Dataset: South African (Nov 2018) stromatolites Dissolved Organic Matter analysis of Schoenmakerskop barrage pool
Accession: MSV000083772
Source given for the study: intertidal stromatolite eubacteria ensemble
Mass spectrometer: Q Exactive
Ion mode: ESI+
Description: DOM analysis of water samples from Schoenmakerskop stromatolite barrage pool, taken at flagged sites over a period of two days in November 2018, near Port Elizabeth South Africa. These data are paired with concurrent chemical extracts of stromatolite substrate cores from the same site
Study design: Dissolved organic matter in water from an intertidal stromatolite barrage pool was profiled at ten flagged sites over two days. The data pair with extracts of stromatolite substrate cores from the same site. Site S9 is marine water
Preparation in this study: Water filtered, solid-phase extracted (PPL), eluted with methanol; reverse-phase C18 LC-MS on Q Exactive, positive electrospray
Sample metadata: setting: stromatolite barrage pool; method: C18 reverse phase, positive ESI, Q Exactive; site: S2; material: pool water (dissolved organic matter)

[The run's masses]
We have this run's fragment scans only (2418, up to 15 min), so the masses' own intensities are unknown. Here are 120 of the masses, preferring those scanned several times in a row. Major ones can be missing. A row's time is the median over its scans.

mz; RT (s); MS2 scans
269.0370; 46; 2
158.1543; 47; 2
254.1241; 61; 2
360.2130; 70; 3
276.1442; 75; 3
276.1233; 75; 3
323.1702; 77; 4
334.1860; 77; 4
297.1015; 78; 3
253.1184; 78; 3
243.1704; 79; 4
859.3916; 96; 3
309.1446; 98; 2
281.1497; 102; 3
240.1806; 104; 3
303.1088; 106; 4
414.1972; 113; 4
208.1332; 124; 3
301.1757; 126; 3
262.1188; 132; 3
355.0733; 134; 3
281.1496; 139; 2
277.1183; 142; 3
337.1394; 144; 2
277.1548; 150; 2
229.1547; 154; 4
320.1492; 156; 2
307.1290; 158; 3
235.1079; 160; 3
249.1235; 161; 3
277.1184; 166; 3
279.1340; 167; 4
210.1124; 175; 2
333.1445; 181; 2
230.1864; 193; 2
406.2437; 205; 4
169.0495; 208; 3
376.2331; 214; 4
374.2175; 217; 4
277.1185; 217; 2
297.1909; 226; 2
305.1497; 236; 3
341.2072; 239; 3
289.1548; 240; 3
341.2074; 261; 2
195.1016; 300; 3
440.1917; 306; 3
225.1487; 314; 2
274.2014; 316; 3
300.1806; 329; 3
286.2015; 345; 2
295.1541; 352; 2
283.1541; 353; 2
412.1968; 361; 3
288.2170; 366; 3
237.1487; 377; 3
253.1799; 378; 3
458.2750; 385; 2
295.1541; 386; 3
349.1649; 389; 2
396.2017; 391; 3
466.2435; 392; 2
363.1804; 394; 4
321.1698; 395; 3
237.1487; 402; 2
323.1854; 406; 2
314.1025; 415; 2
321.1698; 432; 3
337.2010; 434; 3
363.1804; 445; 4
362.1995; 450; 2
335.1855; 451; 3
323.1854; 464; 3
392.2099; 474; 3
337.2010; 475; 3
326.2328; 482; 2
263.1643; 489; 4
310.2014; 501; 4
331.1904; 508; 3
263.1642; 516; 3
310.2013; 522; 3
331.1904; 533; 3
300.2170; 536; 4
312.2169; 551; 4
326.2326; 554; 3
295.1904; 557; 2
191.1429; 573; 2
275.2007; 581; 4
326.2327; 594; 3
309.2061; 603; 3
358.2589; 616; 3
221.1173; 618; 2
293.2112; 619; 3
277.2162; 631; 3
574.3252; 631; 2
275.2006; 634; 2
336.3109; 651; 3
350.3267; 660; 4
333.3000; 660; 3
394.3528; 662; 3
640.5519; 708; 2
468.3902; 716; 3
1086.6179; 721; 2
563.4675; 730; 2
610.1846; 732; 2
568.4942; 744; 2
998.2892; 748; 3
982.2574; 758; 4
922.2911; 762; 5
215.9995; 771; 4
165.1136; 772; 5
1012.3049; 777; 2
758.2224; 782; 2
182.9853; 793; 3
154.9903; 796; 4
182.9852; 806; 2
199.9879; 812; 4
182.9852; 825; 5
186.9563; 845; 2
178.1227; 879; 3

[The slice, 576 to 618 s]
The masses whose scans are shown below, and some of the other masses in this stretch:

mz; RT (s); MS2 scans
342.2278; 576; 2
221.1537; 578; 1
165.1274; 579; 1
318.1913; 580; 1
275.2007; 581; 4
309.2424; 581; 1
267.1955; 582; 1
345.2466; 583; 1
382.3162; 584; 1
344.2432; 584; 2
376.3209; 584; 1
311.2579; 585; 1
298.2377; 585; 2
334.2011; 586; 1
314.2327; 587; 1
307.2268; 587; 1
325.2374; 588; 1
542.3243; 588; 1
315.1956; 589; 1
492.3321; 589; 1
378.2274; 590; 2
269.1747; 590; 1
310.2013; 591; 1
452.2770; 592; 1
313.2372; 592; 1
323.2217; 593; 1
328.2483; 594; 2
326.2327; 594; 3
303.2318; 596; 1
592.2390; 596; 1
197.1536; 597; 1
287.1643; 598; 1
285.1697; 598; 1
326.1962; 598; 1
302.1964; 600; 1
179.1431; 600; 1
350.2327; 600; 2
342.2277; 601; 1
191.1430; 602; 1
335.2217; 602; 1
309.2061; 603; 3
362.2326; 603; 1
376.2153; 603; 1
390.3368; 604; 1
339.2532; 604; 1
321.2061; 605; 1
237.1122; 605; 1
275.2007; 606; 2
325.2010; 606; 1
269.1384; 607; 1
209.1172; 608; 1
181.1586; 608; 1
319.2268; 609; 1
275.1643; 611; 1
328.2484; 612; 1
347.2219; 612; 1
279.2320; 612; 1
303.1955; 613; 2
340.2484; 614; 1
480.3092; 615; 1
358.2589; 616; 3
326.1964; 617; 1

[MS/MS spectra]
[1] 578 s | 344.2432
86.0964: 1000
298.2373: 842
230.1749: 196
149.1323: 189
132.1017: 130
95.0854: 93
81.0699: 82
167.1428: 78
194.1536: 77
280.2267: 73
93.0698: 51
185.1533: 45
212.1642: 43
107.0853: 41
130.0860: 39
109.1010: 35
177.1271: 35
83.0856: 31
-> Likely formula C18H33NO5 ([M+H]+, ion C18H34NO5+). (p = 0.96).
Annotated peaks:
  m/z 81.0699 C6H9+
  m/z 86.0964 C5H12N+
  m/z 93.0698 C7H9+
  m/z 95.0854 C7H11+
  m/z 107.0853 C8H11+
  m/z 132.1017 C6H14NO2+
  m/z 149.1323 C11H17+
  m/z 167.1428 C11H19O+
  m/z 185.1533 C11H21O2+
  m/z 194.1536 C12H20NO+
  m/z 212.1642 C12H22NO2+
  m/z 230.1749 C12H24NO3+
  m/z 280.2267 C17H30NO2+ (CH2O2 + H2O lost)
  m/z 298.2373 C17H32NO3+ (CH2O2 lost)

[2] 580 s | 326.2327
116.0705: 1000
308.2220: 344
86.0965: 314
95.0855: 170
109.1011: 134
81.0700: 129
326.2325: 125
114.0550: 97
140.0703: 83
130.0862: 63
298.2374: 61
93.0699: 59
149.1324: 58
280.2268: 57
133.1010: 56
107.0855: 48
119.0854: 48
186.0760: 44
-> Ion formula C18H32NO4+; adduct and structure open. (p = 1.00). Likely class: Carboxylic acids and derivatives.
Annotated peaks:
  m/z 81.0700 C6H9+
  m/z 86.0965 C5H12N+
  m/z 93.0699 C7H9+
  m/z 95.0855 C7H11+
  m/z 107.0855 C8H11+
  m/z 109.1011 C8H13+
  m/z 114.0550 C5H8NO2+
  m/z 116.0705 C5H10NO2+
  m/z 119.0854 C9H11+
  m/z 130.0862 C6H12NO2+
  m/z 133.1010 C10H13+
  m/z 140.0703 C7H10NO2+
  m/z 149.1324 C11H17+
  m/z 186.0760 C8H12NO4+
  m/z 280.2268 C17H30NO2+ (CH2O2 lost)
  m/z 298.2374 C17H32NO3+ (CO lost)
  m/z 308.2220 C18H30NO3+ (H2O lost)
  m/z 326.2325 precursor

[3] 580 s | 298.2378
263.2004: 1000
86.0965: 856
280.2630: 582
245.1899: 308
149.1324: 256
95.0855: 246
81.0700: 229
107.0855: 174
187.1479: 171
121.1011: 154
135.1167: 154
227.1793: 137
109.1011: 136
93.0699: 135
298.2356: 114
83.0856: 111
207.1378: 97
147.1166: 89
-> Ion formula C17H32NO3+; adduct and structure open. (p = 1.00).
Annotated peaks:
  m/z 81.0700 C6H9+
  m/z 83.0856 C6H11+
  m/z 93.0699 C7H9+
  m/z 95.0855 C7H11+
  m/z 107.0855 C8H11+
  m/z 109.1011 C8H13+
  m/z 135.1167 C10H15+
  m/z 147.1166 C11H15+
  m/z 149.1324 C11H17+
  m/z 187.1479 C14H19+
  m/z 227.1793 C17H23+
  m/z 245.1899 C17H25O+ (2 H2O + NH3 lost)
  m/z 263.2004 C17H27O2+ (H2O + NH3 lost)
  m/z 298.2356 precursor

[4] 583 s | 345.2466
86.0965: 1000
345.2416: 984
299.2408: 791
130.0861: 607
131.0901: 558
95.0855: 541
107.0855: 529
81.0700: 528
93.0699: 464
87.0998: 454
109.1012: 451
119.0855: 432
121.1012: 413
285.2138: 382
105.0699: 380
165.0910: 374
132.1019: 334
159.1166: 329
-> Likely formula C18H33NO5 ([M+H]+, ion C18H34NO5+). What was isolated is the M+1 isotope of that ion. (p = 0.71)

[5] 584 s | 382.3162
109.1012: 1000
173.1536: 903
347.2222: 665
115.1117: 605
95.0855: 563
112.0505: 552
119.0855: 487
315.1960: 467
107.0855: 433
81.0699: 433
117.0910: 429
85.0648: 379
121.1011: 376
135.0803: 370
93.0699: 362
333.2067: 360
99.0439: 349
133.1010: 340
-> Likely formula C19H40O6 ([M+NH4]+, ion C19H44NO6+). This scan alone may not settle the call. (p = 0.92).
Candidates for C19H40O6 [M+NH4]+, with the chance of each:
  0.06 5,8,11,14-tetramethyl-4,7,10,13,16-pentaoxaicosan-2-ol, CCCCOCC(C)OCC(C)OCC(C)OCC(C)OCC(C)O
  0.04 CCCCOC(C)COC(C)COC(C)COC(C)COC(C)CO
  0.90 none of these
Annotated peaks:
  m/z 81.0699 C6H9+
  m/z 85.0648 C5H9O+
  m/z 93.0699 C7H9+
  m/z 95.0855 C7H11+
  m/z 99.0439 C5H7O2+
  m/z 107.0855 C8H11+
  m/z 109.1012 C8H13+
  m/z 115.1117 C7H15O+
  m/z 117.0910 C6H13O2+
  m/z 119.0855 C9H11+
  m/z 133.1010 C10H13+
  m/z 135.0803 C9H11O+
  m/z 173.1536 C10H21O2+

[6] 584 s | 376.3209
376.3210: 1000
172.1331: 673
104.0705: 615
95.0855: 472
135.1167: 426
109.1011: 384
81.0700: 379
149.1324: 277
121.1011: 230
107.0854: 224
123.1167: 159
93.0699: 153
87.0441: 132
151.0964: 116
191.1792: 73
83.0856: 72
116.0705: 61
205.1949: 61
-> Likely formula C24H41NO2 ([M+H]+, ion C24H42NO2+). (p = 0.94).
Annotated peaks:
  m/z 81.0700 C6H9+
  m/z 83.0856 C6H11+
  m/z 87.0441 C4H7O2+
  m/z 93.0699 C7H9+
  m/z 95.0855 C7H11+
  m/z 104.0705 C4H10NO2+
  m/z 107.0854 C8H11+
  m/z 109.1011 C8H13+
  m/z 116.0705 C5H10NO2+
  m/z 123.1167 C9H15+
  m/z 135.1167 C10H15+
  m/z 149.1324 C11H17+
  m/z 172.1331 C9H18NO2+
  m/z 191.1792 C14H23+
  m/z 205.1949 C15H25+
  m/z 376.3210 precursor

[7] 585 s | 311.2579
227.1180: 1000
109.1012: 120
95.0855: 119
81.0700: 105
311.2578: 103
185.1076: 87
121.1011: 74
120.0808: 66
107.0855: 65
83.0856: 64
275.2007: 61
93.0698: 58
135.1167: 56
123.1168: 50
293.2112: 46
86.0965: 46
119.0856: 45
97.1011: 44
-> Ion formula probably C19H35O3+. This spectrum alone may not be enough to confirm it. Much of the strong signal is not assigned to this ion.

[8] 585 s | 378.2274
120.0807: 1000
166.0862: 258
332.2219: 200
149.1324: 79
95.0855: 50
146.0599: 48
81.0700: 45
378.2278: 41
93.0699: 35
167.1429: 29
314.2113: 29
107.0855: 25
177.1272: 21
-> Likely formula C21H31NO5 ([M+H]+, ion C21H32NO5+). (p = 0.97).
Annotated peaks:
  m/z 81.0700 C6H9+
  m/z 95.0855 C7H11+
  m/z 120.0807 C8H10N+
  m/z 146.0599 C9H8NO+
  m/z 149.1324 C11H17+
  m/z 166.0862 C9H12NO2+
  m/z 332.2219 C20H30NO3+ (CH2O2 lost)
  m/z 378.2278 precursor

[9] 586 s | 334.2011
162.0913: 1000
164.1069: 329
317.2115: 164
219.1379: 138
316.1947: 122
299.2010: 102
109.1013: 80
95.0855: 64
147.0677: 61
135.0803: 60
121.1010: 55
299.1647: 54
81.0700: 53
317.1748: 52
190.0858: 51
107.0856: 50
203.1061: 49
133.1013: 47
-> Ion formula C19H28NO4+; adduct and structure open. (p = 0.96).
Annotated peaks:
  m/z 81.0700 C6H9+
  m/z 95.0855 C7H11+
  m/z 107.0856 C8H11+
  m/z 109.1013 C8H13+
  m/z 133.1013 C10H13+
  m/z 135.0803 C9H11O+
  m/z 162.0913 C10H12NO+
  m/z 164.1069 C10H14NO+
  m/z 190.0858 C11H12NO2+
  m/z 203.1061 C13H15O2+
  m/z 219.1379 C14H19O2+
  m/z 299.1647 C19H23O3+ (H2O + NH3 lost)
  m/z 317.1748 C19H25O4+ (NH3 lost)

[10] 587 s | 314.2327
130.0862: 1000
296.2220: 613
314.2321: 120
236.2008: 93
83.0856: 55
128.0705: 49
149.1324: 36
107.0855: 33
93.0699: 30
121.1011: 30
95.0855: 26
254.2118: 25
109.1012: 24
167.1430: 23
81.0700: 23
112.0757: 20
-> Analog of 3-hydroxyundecanoyl proline (CCCCCCCCC(O)CC(=O)N1CCCC1C(=O)O); mass difference +14.0157, +CH2. (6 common, 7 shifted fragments) Ion C17H32NO4+, neutral C17H31NO4. The formula is firmer than the structure.
Annotated peaks:
  m/z 81.0700 C6H9+
  m/z 83.0856 C6H11+
  m/z 93.0699 C7H9+
  m/z 95.0855 C7H11+
  m/z 107.0855 C8H11+
  m/z 109.1012 C8H13+
  m/z 112.0757 C6H10NO+
  m/z 128.0705 C6H10NO2+
  m/z 130.0862 C6H12NO2+
  m/z 149.1324 C11H17+
  m/z 167.1430 C11H19O+
  m/z 236.2008 C15H26NO+ (C2H6O3 lost)
  m/z 254.2118 C15H28NO2+ (C2H4O2 lost)
  m/z 296.2220 C17H30NO3+ (H2O lost)
  m/z 314.2321 precursor

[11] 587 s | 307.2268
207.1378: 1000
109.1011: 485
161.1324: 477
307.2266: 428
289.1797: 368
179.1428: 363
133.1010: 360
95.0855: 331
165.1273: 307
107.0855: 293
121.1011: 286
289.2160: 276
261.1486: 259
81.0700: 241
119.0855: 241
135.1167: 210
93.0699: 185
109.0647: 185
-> Ion formula C19H31O3+; adduct and structure open. (p = 1.00).
Annotated peaks:
  m/z 81.0700 C6H9+
  m/z 93.0699 C7H9+
  m/z 95.0855 C7H11+
  m/z 107.0855 C8H11+
  m/z 109.0647 C7H9O+
  m/z 109.1011 C8H13+
  m/z 119.0855 C9H11+
  m/z 133.1010 C10H13+
  m/z 135.1167 C10H15+
  m/z 161.1324 C12H17+
  m/z 165.1273 C11H17O+
  m/z 179.1428 C12H19O+
  m/z 207.1378 C13H19O2+
  m/z 289.2160 C19H29O2+ (H2O lost)
  m/z 307.2266 precursor

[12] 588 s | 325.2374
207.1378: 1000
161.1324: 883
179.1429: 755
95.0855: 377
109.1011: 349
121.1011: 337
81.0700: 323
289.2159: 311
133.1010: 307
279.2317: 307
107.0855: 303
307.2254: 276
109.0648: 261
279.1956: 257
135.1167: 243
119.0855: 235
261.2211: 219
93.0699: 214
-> Likely formula C19H32O4 ([M+H]+, ion C19H33O4+). (p = 0.84).
Annotated peaks:
  m/z 81.0700 C6H9+
  m/z 93.0699 C7H9+
  m/z 95.0855 C7H11+
  m/z 107.0855 C8H11+
  m/z 109.0648 C7H9O+
  m/z 109.1011 C8H13+
  m/z 119.0855 C9H11+
  m/z 133.1010 C10H13+
  m/z 135.1167 C10H15+
  m/z 161.1324 C12H17+
  m/z 179.1429 C12H19O+
  m/z 207.1378 C13H19O2+
  m/z 261.2211 C18H29O+ (CH2O2 + H2O lost)
  m/z 279.1956 C17H27O3+ (C2H6O lost)
  m/z 279.2317 C18H31O2+ (CH2O2 lost)
  m/z 289.2159 C19H29O2+ (2 H2O lost)

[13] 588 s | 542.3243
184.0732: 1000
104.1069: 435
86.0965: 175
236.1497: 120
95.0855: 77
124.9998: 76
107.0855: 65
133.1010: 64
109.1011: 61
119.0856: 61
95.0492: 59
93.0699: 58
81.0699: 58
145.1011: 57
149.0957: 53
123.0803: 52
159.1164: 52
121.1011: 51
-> lysophosphatidylcholine; LPC 20:5; C28H48NO7P; [M+H]+.
Annotated peaks:
  m/z 81.0699 C6H9+
  m/z 86.0965 C5H12N+
  m/z 93.0699 C7H9+
  m/z 95.0492 C6H7O+
  m/z 95.0855 C7H11+
  m/z 104.1069 C5H14NO+
  m/z 107.0855 C8H11+
  m/z 109.1011 C8H13+
  m/z 119.0856 C9H11+
  m/z 123.0803 C8H11O+
  m/z 124.9998 C2H6O4P+
  m/z 133.1010 C10H13+
  m/z 145.1011 C11H13+
  m/z 149.0957 C10H13O+
  m/z 159.1164 C12H15+
  m/z 184.0732 C5H15NO4P+

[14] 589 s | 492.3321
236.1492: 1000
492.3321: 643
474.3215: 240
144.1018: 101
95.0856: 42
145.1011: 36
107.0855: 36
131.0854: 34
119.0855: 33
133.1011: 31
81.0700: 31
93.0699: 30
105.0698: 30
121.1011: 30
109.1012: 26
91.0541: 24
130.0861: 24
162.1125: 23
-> lyso-DGTS or lyso-DGTA betaine lipid; LDGTS 18:5; C28H45NO6; [M+H]+.
Annotated peaks:
  m/z 95.0856 C7H11+
  m/z 144.1018 C7H14NO2+
  m/z 236.1492 C10H22NO5+
  m/z 474.3215 C28H44NO5+ (H2O lost)
  m/z 492.3321 precursor

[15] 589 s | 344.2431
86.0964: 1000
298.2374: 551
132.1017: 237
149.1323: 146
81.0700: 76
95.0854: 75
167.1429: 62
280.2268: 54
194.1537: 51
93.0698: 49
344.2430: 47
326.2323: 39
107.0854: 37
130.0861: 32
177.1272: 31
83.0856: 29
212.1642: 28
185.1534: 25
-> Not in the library, but it fragments like 3-hydroxydecanoyl leucine (CCCCCCCC(O)CC(=O)NC(CC(C)C)C(=O)O) offset by +42.0106 = +C2H2O. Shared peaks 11, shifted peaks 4. That gives C18H33NO5 ([M+H]+). Treat the relationship as a lead only.
Annotated peaks:
  m/z 81.0700 C6H9+
  m/z 83.0856 C6H11+
  m/z 86.0964 C5H12N+
  m/z 93.0698 C7H9+
  m/z 95.0854 C7H11+
  m/z 107.0854 C8H11+
  m/z 130.0861 C6H12NO2+
  m/z 132.1017 C6H14NO2+
  m/z 177.1272 C12H17O+
  m/z 280.2268 C17H30NO2+ (CH2O2 + H2O lost)
  m/z 298.2374 C17H32NO3+ (CH2O2 lost)
  m/z 326.2323 C18H32NO4+ (H2O lost)
  m/z 344.2430 precursor

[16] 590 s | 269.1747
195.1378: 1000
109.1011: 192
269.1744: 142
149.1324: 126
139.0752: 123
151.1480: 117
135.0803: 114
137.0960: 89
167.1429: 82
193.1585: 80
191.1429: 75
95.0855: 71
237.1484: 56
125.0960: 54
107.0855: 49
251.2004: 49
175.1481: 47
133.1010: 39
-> Likely formula C15H24O4 ([M+H]+, ion C15H25O4+). (p = 0.91).
Annotated peaks:
  m/z 95.0855 C7H11+
  m/z 107.0855 C8H11+
  m/z 109.1011 C8H13+
  m/z 125.0960 C8H13O+
  m/z 135.0803 C9H11O+
  m/z 137.0960 C9H13O+
  m/z 139.0752 C8H11O2+
  m/z 149.1324 C11H17+
  m/z 151.1480 C11H19+
  m/z 167.1429 C11H19O+
  m/z 175.1481 C13H19+ (C2H6O4 lost)
  m/z 191.1429 C13H19O+ (C2H6O3 lost)
  m/z 193.1585 C13H21O+ (C2H4O3 lost)
  m/z 195.1378 C12H19O2+ (C3H6O2 lost)
  m/z 237.1484 C14H21O3+ (CH4O lost)
  m/z 269.1744 precursor

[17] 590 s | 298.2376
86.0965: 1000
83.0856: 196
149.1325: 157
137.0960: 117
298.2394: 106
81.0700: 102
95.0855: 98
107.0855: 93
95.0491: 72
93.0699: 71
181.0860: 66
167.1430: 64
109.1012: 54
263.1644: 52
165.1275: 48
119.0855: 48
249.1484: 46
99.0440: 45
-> Ion formula C17H32NO3+; adduct and structure open. (p = 1.00).
Annotated peaks:
  m/z 81.0700 C6H9+
  m/z 83.0856 C6H11+
  m/z 86.0965 C5H12N+
  m/z 93.0699 C7H9+
  m/z 95.0491 C6H7O+
  m/z 95.0855 C7H11+
  m/z 99.0440 C5H7O2+
  m/z 107.0855 C8H11+
  m/z 109.1012 C8H13+
  m/z 119.0855 C9H11+
  m/z 137.0960 C9H13O+
  m/z 149.1325 C11H17+
  m/z 165.1275 C11H17O+
  m/z 167.1430 C11H19O+
  m/z 298.2394 precursor

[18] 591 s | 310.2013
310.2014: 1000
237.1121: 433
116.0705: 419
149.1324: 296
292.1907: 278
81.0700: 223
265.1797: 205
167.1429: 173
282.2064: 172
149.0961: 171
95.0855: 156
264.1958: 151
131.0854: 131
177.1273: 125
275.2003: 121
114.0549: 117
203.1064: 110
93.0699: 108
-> Ion formula C17H28NO4+; adduct and structure open. (p = 0.99).
Annotated peaks:
  m/z 81.0700 C6H9+
  m/z 93.0699 C7H9+
  m/z 95.0855 C7H11+
  m/z 114.0549 C5H8NO2+
  m/z 116.0705 C5H10NO2+
  m/z 131.0854 C10H11+
  m/z 149.0961 C10H13O+
  m/z 149.1324 C11H17+
  m/z 167.1429 C11H19O+
  m/z 177.1273 C12H17O+
  m/z 237.1121 C13H17O4+ (C4H11N lost)
  m/z 264.1958 C16H26NO2+ (CH2O2 lost)
  m/z 265.1797 C16H25O3+ (CH3NO lost)
  m/z 282.2064 C16H28NO3+ (CO lost)
  m/z 292.1907 C17H26NO3+ (H2O lost)
  m/z 310.2014 precursor

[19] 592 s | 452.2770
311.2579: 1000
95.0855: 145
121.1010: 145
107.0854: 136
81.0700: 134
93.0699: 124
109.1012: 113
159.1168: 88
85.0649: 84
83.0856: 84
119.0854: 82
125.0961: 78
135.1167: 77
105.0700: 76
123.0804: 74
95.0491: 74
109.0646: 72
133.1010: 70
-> Fragments are those of a lysophosphatidylethanolamine. Mass fits LPE 16:1, C21H42NO7P, as [M+H]+.
Annotated peaks:
  m/z 81.0700 C6H9+
  m/z 83.0856 C6H11+
  m/z 85.0649 C5H9O+
  m/z 93.0699 C7H9+
  m/z 95.0491 C6H7O+
  m/z 95.0855 C7H11+
  m/z 105.0700 C8H9+
  m/z 107.0854 C8H11+
  m/z 109.0646 C7H9O+
  m/z 109.1012 C8H13+
  m/z 119.0854 C9H11+
  m/z 123.0804 C8H11O+
  m/z 125.0961 C8H13O+
  m/z 133.1010 C10H13+
  m/z 135.1167 C10H15+
  m/z 159.1168 C12H15+
  m/z 311.2579 C19H35O3+

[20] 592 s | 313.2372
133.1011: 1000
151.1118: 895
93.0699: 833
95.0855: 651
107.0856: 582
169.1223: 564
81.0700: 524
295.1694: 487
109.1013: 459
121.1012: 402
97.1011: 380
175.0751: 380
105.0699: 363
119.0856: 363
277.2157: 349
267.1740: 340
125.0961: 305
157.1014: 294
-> Ion formula C18H33O4+; adduct and structure open. (p = 1.00).
Annotated peaks:
  m/z 81.0700 C6H9+
  m/z 93.0699 C7H9+
  m/z 95.0855 C7H11+
  m/z 97.1011 C7H13+
  m/z 105.0699 C8H9+
  m/z 107.0856 C8H11+
  m/z 109.1013 C8H13+
  m/z 119.0856 C9H11+
  m/z 125.0961 C8H13O+
  m/z 133.1011 C10H13+
  m/z 151.1118 C10H15O+
  m/z 157.1014 C12H13+
  m/z 169.1223 C10H17O2+
  m/z 277.2157 C18H29O2+ (2 H2O lost)

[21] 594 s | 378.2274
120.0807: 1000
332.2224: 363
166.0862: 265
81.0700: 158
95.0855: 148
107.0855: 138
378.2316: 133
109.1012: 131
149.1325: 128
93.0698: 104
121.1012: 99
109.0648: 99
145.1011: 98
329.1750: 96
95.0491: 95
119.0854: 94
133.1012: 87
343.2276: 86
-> Ion formula C21H32NO5+; adduct and structure open. (p = 0.99). Likely class: Carboxylic acids and derivatives.
Annotated peaks:
  m/z 81.0700 C6H9+
  m/z 93.0698 C7H9+
  m/z 95.0491 C6H7O+
  m/z 95.0855 C7H11+
  m/z 107.0855 C8H11+
  m/z 109.0648 C7H9O+
  m/z 109.1012 C8H13+
  m/z 119.0854 C9H11+
  m/z 120.0807 C8H10N+
  m/z 133.1012 C10H13+
  m/z 145.1011 C11H13+
  m/z 149.1325 C11H17+
  m/z 166.0862 C9H12NO2+
  m/z 329.1750 C20H25O4+
  m/z 332.2224 C20H30NO3+ (CH2O2 lost)
  m/z 378.2316 precursor

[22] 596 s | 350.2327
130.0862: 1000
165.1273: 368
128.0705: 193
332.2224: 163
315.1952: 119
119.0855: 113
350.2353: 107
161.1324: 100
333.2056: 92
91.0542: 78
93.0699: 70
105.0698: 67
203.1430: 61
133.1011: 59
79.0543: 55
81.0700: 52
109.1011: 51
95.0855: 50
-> Ion formula C20H32NO4+; adduct and structure open. (p = 1.00).
Annotated peaks:
  m/z 79.0543 C6H7+
  m/z 81.0700 C6H9+
  m/z 91.0542 C7H7+
  m/z 93.0699 C7H9+
  m/z 95.0855 C7H11+
  m/z 105.0698 C8H9+
  m/z 109.1011 C8H13+
  m/z 119.0855 C9H11+
  m/z 128.0705 C6H10NO2+
  m/z 130.0862 C6H12NO2+
  m/z 133.1011 C10H13+
  m/z 161.1324 C12H17+
  m/z 165.1273 C11H17O+
  m/z 203.1430 C14H19O+
  m/z 315.1952 C20H27O3+ (H2O + NH3 lost)
  m/z 332.2224 C20H30NO3+ (H2O lost)
  m/z 333.2056 C20H29O4+ (NH3 lost)
  m/z 350.2353 precursor

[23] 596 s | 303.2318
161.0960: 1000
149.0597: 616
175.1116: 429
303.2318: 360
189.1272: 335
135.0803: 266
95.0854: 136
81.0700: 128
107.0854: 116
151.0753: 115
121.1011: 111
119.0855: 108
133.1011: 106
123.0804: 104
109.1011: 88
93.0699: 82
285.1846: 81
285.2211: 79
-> Ion formula C20H31O2+; adduct and structure open. (p = 1.00).
Annotated peaks:
  m/z 81.0700 C6H9+
  m/z 93.0699 C7H9+
  m/z 95.0854 C7H11+
  m/z 107.0854 C8H11+
  m/z 109.1011 C8H13+
  m/z 119.0855 C9H11+
  m/z 123.0804 C8H11O+
  m/z 133.1011 C10H13+
  m/z 135.0803 C9H11O+
  m/z 149.0597 C9H9O2+
  m/z 151.0753 C9H11O2+
  m/z 161.0960 C11H13O+
  m/z 175.1116 C12H15O+
  m/z 189.1272 C13H17O+
  m/z 285.2211 C20H29O+ (H2O lost)
  m/z 303.2318 precursor

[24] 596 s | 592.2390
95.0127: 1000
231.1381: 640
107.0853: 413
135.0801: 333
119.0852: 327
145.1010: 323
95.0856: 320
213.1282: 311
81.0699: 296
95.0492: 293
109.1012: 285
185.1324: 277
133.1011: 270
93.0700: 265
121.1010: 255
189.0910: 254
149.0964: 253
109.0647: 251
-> Likely formula C29H34O12 ([M+NH4]+, ion C29H38NO12+). (p = 0.99). Likely class: Prenol lipids.
Annotated peaks:
  m/z 81.0699 C6H9+
  m/z 93.0700 C7H9+
  m/z 95.0127 C5H3O2+
  m/z 95.0492 C6H7O+
  m/z 95.0856 C7H11+
  m/z 107.0853 C8H11+
  m/z 109.0647 C7H9O+
  m/z 109.1012 C8H13+
  m/z 119.0852 C9H11+
  m/z 133.1011 C10H13+
  m/z 135.0801 C9H11O+
  m/z 145.1010 C11H13+
  m/z 149.0964 C10H13O+
  m/z 185.1324 C14H17+
  m/z 189.0910 C12H13O2+
  m/z 213.1282 C15H17O+
  m/z 231.1381 C15H19O2+

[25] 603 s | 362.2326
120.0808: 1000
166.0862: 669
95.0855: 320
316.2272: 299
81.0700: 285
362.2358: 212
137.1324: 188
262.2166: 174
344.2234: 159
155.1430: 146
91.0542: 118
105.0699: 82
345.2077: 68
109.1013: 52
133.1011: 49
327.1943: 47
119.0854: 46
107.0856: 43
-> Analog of FA 12:2 amide of phenylalanine; mass difference +18.0106, +H2O. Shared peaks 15, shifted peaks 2. Ion formula C21H32NO4+. The link is tentative.
Annotated peaks:
  m/z 81.0700 C6H9+
  m/z 91.0542 C7H7+
  m/z 95.0855 C7H11+
  m/z 105.0699 C8H9+
  m/z 107.0856 C8H11+
  m/z 109.1013 C8H13+
  m/z 119.0854 C9H11+
  m/z 120.0808 C8H10N+
  m/z 133.1011 C10H13+
  m/z 166.0862 C9H12NO2+
  m/z 316.2272 C20H30NO2+ (CH2O2 lost)
  m/z 362.2358 precursor

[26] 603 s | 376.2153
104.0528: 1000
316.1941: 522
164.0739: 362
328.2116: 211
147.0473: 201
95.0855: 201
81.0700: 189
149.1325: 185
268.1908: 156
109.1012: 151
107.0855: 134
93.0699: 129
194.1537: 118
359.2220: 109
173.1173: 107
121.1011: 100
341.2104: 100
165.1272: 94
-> Likely formula C18H33NO5S ([M+H]+, ion C18H34NO5S+). (p = 0.76).
Annotated peaks:
  m/z 81.0700 C6H9+
  m/z 93.0699 C7H9+
  m/z 95.0855 C7H11+
  m/z 104.0528 C4H10NS+
  m/z 107.0855 C8H11+
  m/z 109.1012 C8H13+
  m/z 147.0473 C6H11O2S+
  m/z 149.1325 C11H17+
  m/z 164.0739 C6H14NO2S+
  m/z 165.1272 C11H17O+
  m/z 173.1173 C9H17O3+
  m/z 194.1537 C12H20NO+
  m/z 268.1908 C15H26NO3+
  m/z 316.1941 C16H30NO3S+ (C2H4O2 lost)
  m/z 328.2116 C17H30NO5+ (CH4S lost)

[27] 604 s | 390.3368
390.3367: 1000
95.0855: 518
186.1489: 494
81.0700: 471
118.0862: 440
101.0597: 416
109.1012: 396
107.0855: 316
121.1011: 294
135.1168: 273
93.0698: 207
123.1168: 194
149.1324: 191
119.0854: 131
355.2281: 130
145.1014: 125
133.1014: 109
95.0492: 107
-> Likely formula C25H43NO2 ([M+H]+, ion C25H44NO2+). (p = 0.89).
Annotated peaks:
  m/z 81.0700 C6H9+
  m/z 93.0698 C7H9+
  m/z 95.0492 C6H7O+
  m/z 95.0855 C7H11+
  m/z 101.0597 C5H9O2+
  m/z 107.0855 C8H11+
  m/z 109.1012 C8H13+
  m/z 118.0862 C5H12NO2+
  m/z 119.0854 C9H11+
  m/z 123.1168 C9H15+
  m/z 133.1014 C10H13+
  m/z 135.1168 C10H15+
  m/z 145.1014 C11H13+
  m/z 149.1324 C11H17+
  m/z 186.1489 C10H20NO2+
  m/z 390.3367 precursor

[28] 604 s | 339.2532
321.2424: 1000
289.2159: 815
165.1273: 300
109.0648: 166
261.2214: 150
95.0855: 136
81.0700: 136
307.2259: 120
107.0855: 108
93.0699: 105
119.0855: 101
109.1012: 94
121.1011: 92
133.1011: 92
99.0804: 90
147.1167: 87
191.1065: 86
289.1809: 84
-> Ion formula C20H35O4+; adduct and structure open. (p = 1.00).
Annotated peaks:
  m/z 81.0700 C6H9+
  m/z 93.0699 C7H9+
  m/z 95.0855 C7H11+
  m/z 99.0804 C6H11O+
  m/z 107.0855 C8H11+
  m/z 109.0648 C7H9O+
  m/z 109.1012 C8H13+
  m/z 119.0855 C9H11+
  m/z 133.1011 C10H13+
  m/z 147.1167 C11H15+
  m/z 165.1273 C11H17O+
  m/z 261.2214 C18H29O+ (C2H6O3 lost)
  m/z 289.2159 C19H29O2+
  m/z 307.2259 C19H31O3+ (CH4O lost)
  m/z 321.2424 C20H33O3+ (H2O lost)

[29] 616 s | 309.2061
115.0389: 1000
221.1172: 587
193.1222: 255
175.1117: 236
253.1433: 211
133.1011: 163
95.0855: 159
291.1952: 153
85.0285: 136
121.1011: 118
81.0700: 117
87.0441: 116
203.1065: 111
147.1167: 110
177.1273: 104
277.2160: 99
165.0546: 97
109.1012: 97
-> Ion formula C18H29O4+; adduct and structure open. (p = 1.00).
Annotated peaks:
  m/z 81.0700 C6H9+
  m/z 85.0285 C4H5O2+
  m/z 87.0441 C4H7O2+
  m/z 95.0855 C7H11+
  m/z 109.1012 C8H13+
  m/z 115.0389 C5H7O3+
  m/z 133.1011 C10H13+
  m/z 147.1167 C11H15+
  m/z 165.0546 C9H9O3+
  m/z 175.1117 C12H15O+
  m/z 177.1273 C12H17O+
  m/z 193.1222 C12H17O2+
  m/z 221.1172 C13H17O3+ (C5H12O lost)
  m/z 253.1433 C14H21O4+ (C4H8 lost)
  m/z 291.1952 C18H27O3+ (H2O lost)

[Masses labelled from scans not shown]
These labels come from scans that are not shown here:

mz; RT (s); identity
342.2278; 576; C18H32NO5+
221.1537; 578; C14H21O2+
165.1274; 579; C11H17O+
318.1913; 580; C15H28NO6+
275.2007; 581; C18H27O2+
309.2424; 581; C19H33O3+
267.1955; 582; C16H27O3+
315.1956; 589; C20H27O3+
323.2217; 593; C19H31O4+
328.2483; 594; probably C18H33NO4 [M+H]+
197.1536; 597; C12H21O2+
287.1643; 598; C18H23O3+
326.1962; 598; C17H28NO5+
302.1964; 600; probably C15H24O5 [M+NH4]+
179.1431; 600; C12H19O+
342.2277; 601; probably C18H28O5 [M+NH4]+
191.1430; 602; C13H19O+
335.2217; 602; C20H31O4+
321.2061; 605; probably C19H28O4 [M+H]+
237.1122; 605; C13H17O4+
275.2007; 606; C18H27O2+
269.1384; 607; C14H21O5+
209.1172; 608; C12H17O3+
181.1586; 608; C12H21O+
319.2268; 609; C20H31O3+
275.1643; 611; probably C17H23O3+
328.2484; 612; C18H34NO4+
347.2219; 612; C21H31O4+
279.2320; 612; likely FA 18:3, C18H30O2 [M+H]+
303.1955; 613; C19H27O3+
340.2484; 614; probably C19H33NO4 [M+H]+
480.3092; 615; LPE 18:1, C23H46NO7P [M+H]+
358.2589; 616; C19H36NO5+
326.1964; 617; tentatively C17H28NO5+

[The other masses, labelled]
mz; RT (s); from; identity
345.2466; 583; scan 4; perhaps an isotope peak of C18H34NO5+
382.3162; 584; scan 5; probably C19H40O6 [M+NH4]+
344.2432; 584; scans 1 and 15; probably C18H33NO5 [M+H]+
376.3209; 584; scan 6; probably C24H41NO2 [M+H]+
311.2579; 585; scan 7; tentatively C19H35O3+ (the spectrum may be mixed)
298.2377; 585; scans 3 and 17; C17H32NO3+
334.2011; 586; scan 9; C19H28NO4+
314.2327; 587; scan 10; C17H32NO4+
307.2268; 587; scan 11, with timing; probably [M+H-H2O]+ of the molecule that gives 325.2374 (C19H32O4)
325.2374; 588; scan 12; probably C19H32O4 [M+H]+
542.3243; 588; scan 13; LPC 20:5, C28H48NO7P [M+H]+
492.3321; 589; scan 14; LDGTS 18:5, C28H45NO6 [M+H]+
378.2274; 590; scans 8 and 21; probably C21H31NO5 [M+H]+
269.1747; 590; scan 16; probably C15H24O4 [M+H]+
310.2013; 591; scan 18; C17H28NO4+
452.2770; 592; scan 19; LPE 16:1, C21H42NO7P [M+H]+
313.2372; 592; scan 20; C18H33O4+
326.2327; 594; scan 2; C18H32NO4+
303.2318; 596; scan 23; C20H31O2+
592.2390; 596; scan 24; probably C29H34O12 [M+NH4]+
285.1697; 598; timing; probably [M+H]+ of the molecule that gives 302.1964 (C15H24O5)
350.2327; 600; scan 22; C20H32NO4+
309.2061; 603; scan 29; C18H29O4+
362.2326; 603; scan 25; C21H32NO4+
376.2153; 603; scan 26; probably C18H33NO5S [M+H]+
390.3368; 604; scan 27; probably C25H43NO2 [M+H]+
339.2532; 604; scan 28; C20H35O4+
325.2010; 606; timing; probably [M+H]+ of the molecule that gives 342.2277 (C18H28O5)

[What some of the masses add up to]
- At 588 s, 2 masses probably come from one molecule, C19H32O4: 325.2374 [M+H]+ and 307.2268 [M+H-H2O]+.
- At 600 s, 2 masses probably come from one molecule, C15H24O5: 302.1964 [M+NH4]+ and 285.1697 [M+H]+.
- At 601 s, 2 masses probably come from one molecule, C18H28O5: 342.2277 [M+NH4]+ and 325.2010 [M+H]+.